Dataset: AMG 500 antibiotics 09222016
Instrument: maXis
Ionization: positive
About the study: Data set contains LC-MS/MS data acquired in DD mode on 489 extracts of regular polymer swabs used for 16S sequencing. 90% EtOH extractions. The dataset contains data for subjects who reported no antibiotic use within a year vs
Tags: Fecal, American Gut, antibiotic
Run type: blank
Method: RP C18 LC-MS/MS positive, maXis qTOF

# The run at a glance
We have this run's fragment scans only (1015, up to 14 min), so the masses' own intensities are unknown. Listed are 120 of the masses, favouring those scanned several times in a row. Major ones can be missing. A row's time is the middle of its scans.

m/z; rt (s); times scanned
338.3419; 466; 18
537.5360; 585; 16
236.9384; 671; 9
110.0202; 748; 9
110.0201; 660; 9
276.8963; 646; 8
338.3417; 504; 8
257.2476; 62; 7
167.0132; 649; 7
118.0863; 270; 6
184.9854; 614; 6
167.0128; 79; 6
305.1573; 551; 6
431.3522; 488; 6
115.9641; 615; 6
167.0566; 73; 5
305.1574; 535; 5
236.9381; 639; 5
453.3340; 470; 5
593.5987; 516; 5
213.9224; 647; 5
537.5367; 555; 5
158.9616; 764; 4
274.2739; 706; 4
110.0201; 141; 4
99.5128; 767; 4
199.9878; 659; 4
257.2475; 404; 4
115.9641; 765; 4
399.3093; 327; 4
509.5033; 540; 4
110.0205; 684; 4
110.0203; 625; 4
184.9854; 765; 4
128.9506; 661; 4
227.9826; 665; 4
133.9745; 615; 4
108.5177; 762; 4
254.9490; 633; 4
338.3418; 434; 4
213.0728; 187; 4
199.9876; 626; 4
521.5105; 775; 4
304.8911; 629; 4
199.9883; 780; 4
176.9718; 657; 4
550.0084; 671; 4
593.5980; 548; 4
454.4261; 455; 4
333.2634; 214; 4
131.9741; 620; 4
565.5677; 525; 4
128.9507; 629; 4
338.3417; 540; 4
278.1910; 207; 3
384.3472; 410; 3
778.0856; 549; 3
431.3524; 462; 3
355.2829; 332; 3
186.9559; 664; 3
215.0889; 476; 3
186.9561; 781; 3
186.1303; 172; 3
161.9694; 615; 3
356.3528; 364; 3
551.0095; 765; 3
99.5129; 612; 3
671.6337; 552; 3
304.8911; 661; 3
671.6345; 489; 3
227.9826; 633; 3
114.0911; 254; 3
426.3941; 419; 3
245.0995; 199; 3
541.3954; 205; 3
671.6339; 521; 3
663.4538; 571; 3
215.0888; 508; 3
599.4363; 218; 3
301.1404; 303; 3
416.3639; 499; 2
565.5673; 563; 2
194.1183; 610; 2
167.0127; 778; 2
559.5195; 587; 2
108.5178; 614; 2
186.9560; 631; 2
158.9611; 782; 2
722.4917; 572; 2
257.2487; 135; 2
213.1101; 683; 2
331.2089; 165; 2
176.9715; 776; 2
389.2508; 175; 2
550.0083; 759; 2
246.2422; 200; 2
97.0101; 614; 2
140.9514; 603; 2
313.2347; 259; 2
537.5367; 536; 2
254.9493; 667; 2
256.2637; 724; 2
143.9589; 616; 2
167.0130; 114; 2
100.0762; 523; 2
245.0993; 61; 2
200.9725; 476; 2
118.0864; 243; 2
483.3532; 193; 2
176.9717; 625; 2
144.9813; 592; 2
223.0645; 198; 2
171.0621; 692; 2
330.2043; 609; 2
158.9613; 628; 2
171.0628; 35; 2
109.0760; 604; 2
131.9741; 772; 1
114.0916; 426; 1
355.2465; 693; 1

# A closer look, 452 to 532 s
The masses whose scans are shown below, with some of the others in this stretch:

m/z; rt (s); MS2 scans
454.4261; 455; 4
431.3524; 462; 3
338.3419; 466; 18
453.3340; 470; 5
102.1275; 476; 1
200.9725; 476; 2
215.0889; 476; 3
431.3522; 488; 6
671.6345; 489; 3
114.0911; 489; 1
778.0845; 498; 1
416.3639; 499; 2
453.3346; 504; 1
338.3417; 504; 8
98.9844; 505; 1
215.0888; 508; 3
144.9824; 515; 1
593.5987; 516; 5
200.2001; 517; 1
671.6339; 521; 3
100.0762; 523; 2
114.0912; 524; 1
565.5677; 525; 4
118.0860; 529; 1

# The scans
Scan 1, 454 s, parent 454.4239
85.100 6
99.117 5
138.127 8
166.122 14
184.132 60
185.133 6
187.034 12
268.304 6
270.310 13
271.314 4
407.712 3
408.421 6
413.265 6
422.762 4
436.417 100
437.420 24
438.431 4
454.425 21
Tentatively 10-(octadecylamino)-10-oxodecanoic acid, CCCCCCCCCCCCCCCCCCNC(=O)CCCCCCCCC(=O)O or a related isomer (C28H55NO3, [M+H]+). Confidence 0.65. Likely class: Fatty Acyls.
Annotated peaks: 85.100: C6H13+; 99.117: C7H15+; 166.122: C10H16NO+; 184.132: C10H18NO2+; 408.421: C27H54NO+ (loss of CH2O2); 436.417: C28H54NO2+ (loss of H2O); 454.425: C28H56NO3+ precursor

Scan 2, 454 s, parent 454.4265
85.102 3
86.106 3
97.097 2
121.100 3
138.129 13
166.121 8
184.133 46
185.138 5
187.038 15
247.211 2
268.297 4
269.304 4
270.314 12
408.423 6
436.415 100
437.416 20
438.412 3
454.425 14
Tentatively 10-(octadecylamino)-10-oxodecanoic acid, CCCCCCCCCCCCCCCCCCNC(=O)CCCCCCCCC(=O)O or a related isomer (C28H55NO3, [M+H]+). Confidence 0.66. Likely class: Fatty Acyls.
Annotated peaks: 184.133: C10H18NO2+; 270.314: C18H40N+; 436.415: C28H54NO2+ (loss of H2O); 454.425: C28H56NO3+ precursor

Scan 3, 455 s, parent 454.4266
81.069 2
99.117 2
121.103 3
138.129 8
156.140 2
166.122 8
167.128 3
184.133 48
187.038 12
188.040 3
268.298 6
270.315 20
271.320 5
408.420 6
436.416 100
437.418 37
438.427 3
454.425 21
Tentatively 10-(octadecylamino)-10-oxodecanoic acid, CCCCCCCCCCCCCCCCCCNC(=O)CCCCCCCCC(=O)O or a related isomer (C28H55NO3, [M+H]+). Confidence 0.65. Likely class: Fatty Acyls.
Annotated peaks: 138.129: C9H16N+; 166.122: C10H16NO+; 184.133: C10H18NO2+; 270.315: C18H40N+; 408.420: C27H54NO+ (loss of CH2O2); 436.416: C28H54NO2+ (loss of H2O); 454.425: C28H56NO3+ precursor

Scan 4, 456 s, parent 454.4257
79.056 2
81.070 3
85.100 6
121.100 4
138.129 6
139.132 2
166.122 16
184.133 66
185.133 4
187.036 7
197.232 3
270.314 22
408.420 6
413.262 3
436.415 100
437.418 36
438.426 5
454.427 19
Tentatively 10-(octadecylamino)-10-oxodecanoic acid, CCCCCCCCCCCCCCCCCCNC(=O)CCCCCCCCC(=O)O or a related isomer (C28H55NO3, [M+H]+). Confidence 0.65. Likely class: Fatty Acyls.
Annotated peaks: 85.100: C6H13+; 121.100: C9H13+; 166.122: C10H16NO+; 184.133: C10H18NO2+; 185.133: C14H17+; 270.314: C18H40N+; 408.420: C27H54NO+ (loss of CH2O2); 436.415: C28H54NO2+ (loss of H2O); 454.427: C28H56NO3+ precursor

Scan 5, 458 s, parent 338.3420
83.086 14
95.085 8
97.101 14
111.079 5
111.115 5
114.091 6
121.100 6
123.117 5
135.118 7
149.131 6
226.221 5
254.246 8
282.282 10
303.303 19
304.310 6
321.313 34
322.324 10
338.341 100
Tentatively the lipid FA 22:1 amide (C22H43NO, [M+H]+). Confidence 0.54.
Annotated peaks: 83.086: C6H11+; 95.085: C7H11+; 97.101: C7H13+; 114.091: C6H12NO+; 123.117: C9H15+; 303.303: C22H39+ (loss of H2O + NH3); 321.313: C22H41O+ (loss of NH3); 338.341: C22H44NO+ precursor

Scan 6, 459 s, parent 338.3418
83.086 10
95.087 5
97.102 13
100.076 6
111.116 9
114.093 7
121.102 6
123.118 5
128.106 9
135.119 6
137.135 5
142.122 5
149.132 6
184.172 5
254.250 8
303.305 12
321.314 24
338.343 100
Ion C22H44NO+, likely [M+H]+ of C22H43NO; structure open. Confidence 0.96. Likely class: Fatty Acyls.
Annotated peaks: 83.086: C6H11+; 97.102: C7H13+; 100.076: C5H10NO+; 111.116: C8H15+; 123.118: C9H15+; 142.122: C8H16NO+; 149.132: C11H17+; 303.305: C22H39+ (loss of H2O + NH3); 321.314: C22H41O+ (loss of NH3); 338.343: C22H44NO+ precursor

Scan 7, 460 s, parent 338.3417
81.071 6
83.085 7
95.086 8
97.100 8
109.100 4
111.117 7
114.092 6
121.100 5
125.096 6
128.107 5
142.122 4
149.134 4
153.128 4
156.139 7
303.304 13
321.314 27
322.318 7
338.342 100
Ion C22H44NO+, likely [M+H]+ of C22H43NO; structure open. Confidence 0.97. Likely class: Fatty Acyls.
Annotated peaks: 81.071: C6H9+; 83.085: C6H11+; 95.086: C7H11+; 97.100: C7H13+; 109.100: C8H13+; 111.117: C8H15+; 114.092: C6H12NO+; 125.096: C8H13O+; 128.107: C7H14NO+; 142.122: C8H16NO+; 303.304: C22H39+ (loss of H2O + NH3); 321.314: C22H41O+ (loss of NH3); 338.342: C22H44NO+ precursor

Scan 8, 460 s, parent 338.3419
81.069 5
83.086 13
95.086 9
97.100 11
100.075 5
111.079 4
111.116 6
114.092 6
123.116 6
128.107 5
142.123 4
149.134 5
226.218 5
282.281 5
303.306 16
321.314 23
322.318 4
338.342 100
Tentatively the lipid FA 22:1 amide (C22H43NO, [M+H]+). Confidence 0.50.
Annotated peaks: 81.069: C6H9+; 83.086: C6H11+; 95.086: C7H11+; 100.075: C5H10NO+; 111.116: C8H15+; 114.092: C6H12NO+; 123.116: C9H15+; 128.107: C7H14NO+; 142.123: C8H16NO+; 303.306: C22H39+ (loss of H2O + NH3); 321.314: C22H41O+ (loss of NH3); 338.342: C22H44NO+ precursor

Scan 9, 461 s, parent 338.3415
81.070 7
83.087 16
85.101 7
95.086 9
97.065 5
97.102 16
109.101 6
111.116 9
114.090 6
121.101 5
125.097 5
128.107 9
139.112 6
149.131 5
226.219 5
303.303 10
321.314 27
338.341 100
Ion C22H44NO+, likely [M+H]+ of C22H43NO; structure open. Confidence 0.97. Likely class: Fatty Acyls.
Annotated peaks: 81.070: C6H9+; 85.101: C6H13+; 95.086: C7H11+; 97.065: C6H9O+; 97.102: C7H13+; 109.101: C8H13+; 111.116: C8H15+; 121.101: C9H13+; 125.097: C8H13O+; 128.107: C7H14NO+; 139.112: C9H15O+; 303.303: C22H39+ (loss of H2O + NH3); 321.314: C22H41O+ (loss of NH3); 338.341: C22H44NO+ precursor

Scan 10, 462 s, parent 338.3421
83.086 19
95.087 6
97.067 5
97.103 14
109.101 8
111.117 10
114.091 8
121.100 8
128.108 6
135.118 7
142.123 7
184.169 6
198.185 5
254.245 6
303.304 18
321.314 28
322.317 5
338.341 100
Ion C22H44NO+, likely [M+H]+ of C22H43NO; structure open. Confidence 0.97. Likely class: Fatty Acyls.
Annotated peaks: 83.086: C6H11+; 109.101: C8H13+; 111.117: C8H15+; 114.091: C6H12NO+; 121.100: C9H13+; 128.108: C7H14NO+; 135.118: C10H15+; 142.123: C8H16NO+; 184.169: C11H22NO+; 198.185: C12H24NO+; 303.304: C22H39+ (loss of H2O + NH3); 321.314: C22H41O+ (loss of NH3); 338.341: C22H44NO+ precursor

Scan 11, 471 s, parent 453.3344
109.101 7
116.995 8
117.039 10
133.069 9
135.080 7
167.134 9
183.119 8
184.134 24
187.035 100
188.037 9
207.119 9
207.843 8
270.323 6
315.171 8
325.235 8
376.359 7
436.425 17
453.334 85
Best ion formula, uncertain: C23H50O6P+. This scan alone may not settle the call.

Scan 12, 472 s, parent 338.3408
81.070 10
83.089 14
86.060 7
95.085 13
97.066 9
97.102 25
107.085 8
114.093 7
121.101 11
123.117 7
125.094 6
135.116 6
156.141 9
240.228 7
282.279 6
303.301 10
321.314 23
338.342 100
Ion C22H44NO+, likely [M+H]+ of C22H43NO; structure open. Confidence 0.93. Likely class: Fatty Acyls.
Annotated peaks: 81.070: C6H9+; 86.060: C4H8NO+; 95.085: C7H11+; 97.066: C6H9O+; 97.102: C7H13+; 107.085: C8H11+; 121.101: C9H13+; 123.117: C9H15+; 135.116: C10H15+; 282.279: C18H36NO+ (loss of C4H8); 321.314: C22H41O+ (loss of NH3); 338.342: C22H44NO+ precursor

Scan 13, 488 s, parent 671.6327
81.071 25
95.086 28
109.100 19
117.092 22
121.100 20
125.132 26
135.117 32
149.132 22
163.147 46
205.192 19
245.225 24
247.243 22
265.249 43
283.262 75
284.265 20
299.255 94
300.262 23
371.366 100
Ion C45H83O3+, likely [M+H]+ of C45H82O3; structure open. Confidence 0.74.
Annotated peaks: 81.071: C6H9+; 95.086: C7H11+; 117.092: C6H13O2+; 125.132: C9H17+; 135.117: C10H15+; 149.132: C11H17+; 163.147: C12H19+; 245.225: C18H29+; 247.243: C18H31+; 283.262: C18H35O2+; 371.366: C27H47+

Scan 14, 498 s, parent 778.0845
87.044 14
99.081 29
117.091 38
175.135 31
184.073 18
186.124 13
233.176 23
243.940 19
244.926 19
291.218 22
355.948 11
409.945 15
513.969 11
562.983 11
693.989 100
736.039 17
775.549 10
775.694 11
Precursor loses C3H6 to 736.039.

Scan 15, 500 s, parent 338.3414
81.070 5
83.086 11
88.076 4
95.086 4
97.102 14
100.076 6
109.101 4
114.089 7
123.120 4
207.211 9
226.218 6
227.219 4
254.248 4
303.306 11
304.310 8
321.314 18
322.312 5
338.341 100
Tentatively the lipid FA 22:1 amide (C22H43NO, [M+H]+). Confidence 0.58.
Annotated peaks: 81.070: C6H9+; 83.086: C6H11+; 88.076: C4H10NO+; 95.086: C7H11+; 97.102: C7H13+; 100.076: C5H10NO+; 109.101: C8H13+; 207.211: C15H27+; 254.248: C16H32NO+ (loss of C6H12); 303.306: C22H39+ (loss of H2O + NH3); 321.314: C22H41O+ (loss of NH3); 322.312: C21H40NO+ (loss of CH4); 338.341: C22H44NO+ precursor

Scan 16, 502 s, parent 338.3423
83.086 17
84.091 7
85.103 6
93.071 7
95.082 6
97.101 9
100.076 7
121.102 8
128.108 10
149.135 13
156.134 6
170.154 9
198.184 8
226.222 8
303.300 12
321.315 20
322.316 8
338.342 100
Probably FA 22:1 amide, C22H43NO, as [M+H]+.

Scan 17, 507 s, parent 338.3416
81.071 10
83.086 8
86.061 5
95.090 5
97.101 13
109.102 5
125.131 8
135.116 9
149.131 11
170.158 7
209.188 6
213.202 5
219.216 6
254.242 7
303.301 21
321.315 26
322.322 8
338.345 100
Precursor loses NH3 to 321.315.

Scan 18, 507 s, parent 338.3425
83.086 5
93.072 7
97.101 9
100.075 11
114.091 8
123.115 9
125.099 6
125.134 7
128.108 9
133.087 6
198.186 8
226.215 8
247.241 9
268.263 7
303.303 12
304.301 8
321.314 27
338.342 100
Tentatively the lipid FA 22:1 amide (C22H43NO, [M+H]+). Confidence 0.60.
Annotated peaks: 83.086: C6H11+; 97.101: C7H13+; 100.075: C5H10NO+; 114.091: C6H12NO+; 128.108: C7H14NO+; 198.186: C12H24NO+; 226.215: C14H28NO+; 268.263: C17H34NO+ (loss of C5H10); 303.303: C22H39+ (loss of H2O + NH3); 304.301: C21H38N+; 321.314: C22H41O+ (loss of NH3); 338.342: C22H44NO+ precursor

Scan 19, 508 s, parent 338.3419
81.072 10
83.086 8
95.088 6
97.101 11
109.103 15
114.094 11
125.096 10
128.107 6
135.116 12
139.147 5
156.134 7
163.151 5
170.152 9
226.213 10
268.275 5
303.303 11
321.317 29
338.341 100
Ion formula C22H44NO+; adduct and structure open.

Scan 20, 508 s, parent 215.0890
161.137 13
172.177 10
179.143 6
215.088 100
Best ion formula, uncertain: C14H15S+.

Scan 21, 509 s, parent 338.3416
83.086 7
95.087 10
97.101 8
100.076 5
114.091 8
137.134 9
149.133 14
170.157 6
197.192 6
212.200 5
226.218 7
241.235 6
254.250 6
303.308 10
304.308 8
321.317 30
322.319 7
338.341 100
Probably FA 22:1 amide, C22H43NO, as [M+H]+.

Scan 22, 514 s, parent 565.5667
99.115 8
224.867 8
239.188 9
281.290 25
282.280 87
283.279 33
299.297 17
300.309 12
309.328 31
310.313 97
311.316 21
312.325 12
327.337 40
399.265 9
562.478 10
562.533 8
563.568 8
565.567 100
Best ion formula, uncertain: C36H73N2O2+.

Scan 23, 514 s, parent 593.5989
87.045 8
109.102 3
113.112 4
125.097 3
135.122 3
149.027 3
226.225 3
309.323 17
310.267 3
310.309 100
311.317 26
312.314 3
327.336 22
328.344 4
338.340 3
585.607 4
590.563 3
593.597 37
Tentatively CCCCCCCCCCCCCCCCCC(=O)NCCNC(=O)CCCCCCCCCCCCCCCCC or a related isomer (C38H76N2O2, [M+H]+). Confidence 0.52. Likely class: Fatty Acyls.
Annotated peaks: 310.309: C20H40NO+; 327.336: C20H43N2O+; 593.597: C38H77N2O2+ precursor
Ranked candidates for C38H76N2O2 [M+H]+: CCCCCCCCCCCCCCCCCC(=O)NCCNC(=O)CCCCCCCCCCCCCCCCC (42%); not listed (58%)

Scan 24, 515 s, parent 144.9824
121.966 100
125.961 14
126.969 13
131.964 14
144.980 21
Best ion formula, uncertain: C5H2N2NaS+. Some main peaks are unassigned, so the spectrum may be mixed.

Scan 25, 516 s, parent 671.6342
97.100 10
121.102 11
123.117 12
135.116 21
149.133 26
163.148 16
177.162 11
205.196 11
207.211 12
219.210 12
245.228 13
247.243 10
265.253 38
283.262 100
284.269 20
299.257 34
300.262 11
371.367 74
Ion C45H83O3+, likely [M+H]+ of C45H82O3; structure open. Confidence 0.74.
Annotated peaks: 97.100: C7H13+; 121.102: C9H13+; 123.117: C9H15+; 135.116: C10H15+; 149.133: C11H17+; 163.148: C12H19+; 205.196: C15H25+; 207.211: C15H27+; 219.210: C16H27+; 245.228: C18H29+; 247.243: C18H31+; 265.253: C18H33O+; 283.262: C18H35O2+; 299.257: C18H35O3+; 371.367: C27H47+

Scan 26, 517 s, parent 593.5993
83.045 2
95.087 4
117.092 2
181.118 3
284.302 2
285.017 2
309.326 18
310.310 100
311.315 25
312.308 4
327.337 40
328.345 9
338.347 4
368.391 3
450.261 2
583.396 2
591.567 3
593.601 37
Best ion formula, uncertain: C38H77N2O2+. This spectrum alone may not be enough to confirm it. Confidence 0.53.
Annotated peaks: 309.326: C20H41N2+; 310.310: C20H40NO+; 327.337: C20H43N2O+; 593.601: C38H77N2O2+ precursor
Ranked candidates for C38H76N2O2 [M+H]+: CCCCCCCCCCCCCCCCCC(=O)NCCNC(=O)CCCCCCCCCCCCCCCCC (30%); not listed (70%)

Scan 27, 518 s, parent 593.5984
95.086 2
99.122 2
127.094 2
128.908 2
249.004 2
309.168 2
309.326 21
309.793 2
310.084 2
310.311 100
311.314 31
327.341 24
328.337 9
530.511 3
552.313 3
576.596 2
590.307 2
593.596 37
Best ion formula, uncertain: C38H77N2O2+. This spectrum alone may not be enough to confirm it. Confidence 0.69.
Annotated peaks: 309.326: C20H41N2+; 310.311: C20H40NO+; 593.596: C38H77N2O2+ precursor
Ranked candidates for C38H76N2O2 [M+H]+: CCCCCCCCCCCCCCCCCC(=O)NCCNC(=O)CCCCCCCCCCCCCCCCC (45%); N-(2-aminoethyl)-N-octadecanoyloctadecanamide, CCCCCCCCCCCCCCCCCC(=O)N(CCN)C(=O)CCCCCCCCCCCCCCCCC (3%); not listed (52%)

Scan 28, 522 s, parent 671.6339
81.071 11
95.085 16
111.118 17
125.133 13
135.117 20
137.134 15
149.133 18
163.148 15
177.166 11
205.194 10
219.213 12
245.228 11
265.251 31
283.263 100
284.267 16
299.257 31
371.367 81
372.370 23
Ion C45H83O3+, likely [M+H]+ of C45H82O3; structure open. Confidence 0.74.
Annotated peaks: 81.071: C6H9+; 95.085: C7H11+; 111.118: C8H15+; 125.133: C9H17+; 135.117: C10H15+; 149.133: C11H17+; 163.148: C12H19+; 205.194: C15H25+; 245.228: C18H29+; 265.251: C18H33O+; 283.263: C18H35O2+; 299.257: C18H35O3+; 371.367: C27H47+

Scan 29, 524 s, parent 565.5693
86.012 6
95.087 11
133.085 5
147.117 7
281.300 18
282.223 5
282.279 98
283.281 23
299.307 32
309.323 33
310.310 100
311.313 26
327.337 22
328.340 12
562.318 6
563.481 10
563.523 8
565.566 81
Likely N-[2-(hexadecanoylamino)ethyl]octadecanamide, CCCCCCCCCCCCCCCCCC(=O)NCCNC(=O)CCCCCCCCCCCCCCC or a close isomer (C36H72N2O2, [M+H]+). Confidence 0.72. Likely class: Fatty Acyls. This scan alone may not settle the call.
Annotated peaks: 147.117: C11H15+; 282.279: C18H36NO+; 299.307: C18H39N2O+; 310.310: C20H40NO+; 327.337: C20H43N2O+; 565.566: C36H73N2O2+ precursor

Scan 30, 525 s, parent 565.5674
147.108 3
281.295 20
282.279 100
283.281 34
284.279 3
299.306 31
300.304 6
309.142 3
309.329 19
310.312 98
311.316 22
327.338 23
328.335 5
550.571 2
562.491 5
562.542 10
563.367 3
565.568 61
Likely N-[2-(hexadecanoylamino)ethyl]octadecanamide, CCCCCCCCCCCCCCCCCC(=O)NCCNC(=O)CCCCCCCCCCCCCCC or a close isomer (C36H72N2O2, [M+H]+). Confidence 0.72.
Annotated peaks: 281.295: C18H37N2+; 282.279: C18H36NO+; 299.306: C18H39N2O+; 310.312: C20H40NO+; 327.338: C20H43N2O+; 565.568: C36H73N2O2+ precursor

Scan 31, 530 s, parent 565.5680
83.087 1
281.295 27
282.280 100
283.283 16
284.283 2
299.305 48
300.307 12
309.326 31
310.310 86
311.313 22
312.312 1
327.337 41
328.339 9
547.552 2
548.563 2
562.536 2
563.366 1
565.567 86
Likely N-[2-(hexadecanoylamino)ethyl]octadecanamide, CCCCCCCCCCCCCCCCCC(=O)NCCNC(=O)CCCCCCCCCCCCCCC or a close isomer (C36H72N2O2, [M+H]+). Confidence 0.73. Likely class: Fatty Acyls.
Annotated peaks: 281.295: C18H37N2+; 282.280: C18H36NO+; 299.305: C18H39N2O+; 309.326: C20H41N2+; 310.310: C20H40NO+; 327.337: C20H43N2O+; 565.567: C36H73N2O2+ precursor

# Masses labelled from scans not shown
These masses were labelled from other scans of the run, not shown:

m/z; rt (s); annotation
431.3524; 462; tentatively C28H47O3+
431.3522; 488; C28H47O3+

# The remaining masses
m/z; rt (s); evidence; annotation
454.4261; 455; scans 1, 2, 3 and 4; tentatively 10-(octadecylamino)-10-oxodecanoic acid or an isomer, C28H55NO3 [M+H]+, usually a lab contaminant
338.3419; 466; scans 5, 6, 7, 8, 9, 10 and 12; tentatively FA 22:1 amide, C22H43NO [M+H]+, usually a lab contaminant
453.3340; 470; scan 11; tentatively C23H50O6P+
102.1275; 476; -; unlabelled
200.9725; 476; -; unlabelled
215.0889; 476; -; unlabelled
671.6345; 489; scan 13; probably C45H82O3 [M+H]+
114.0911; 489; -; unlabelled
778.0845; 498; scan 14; unlabelled
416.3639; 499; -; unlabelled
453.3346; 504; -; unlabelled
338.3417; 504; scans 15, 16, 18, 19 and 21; likely FA 22:1 amide, C22H43NO [M+H]+, usually a lab contaminant
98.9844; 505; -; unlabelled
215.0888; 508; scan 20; tentatively C14H15S+
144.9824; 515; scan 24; tentatively C5H2N2NaS+ (the spectrum may be mixed)
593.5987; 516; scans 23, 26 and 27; tentatively CCCCCCCCCCCCCCCCCC(=O)NCCNC(=O)CCCCCCCCCCCCCCCCC or an isomer, C38H76N2O2 [M+H]+, usually a lab contaminant
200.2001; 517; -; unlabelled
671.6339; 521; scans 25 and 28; probably C45H82O3 [M+H]+
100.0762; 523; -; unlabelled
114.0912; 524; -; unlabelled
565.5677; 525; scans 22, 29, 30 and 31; likely N-[2-(hexadecanoylamino)ethyl]octadecanamide or an isomer, C36H72N2O2 [M+H]+, usually a lab contaminant
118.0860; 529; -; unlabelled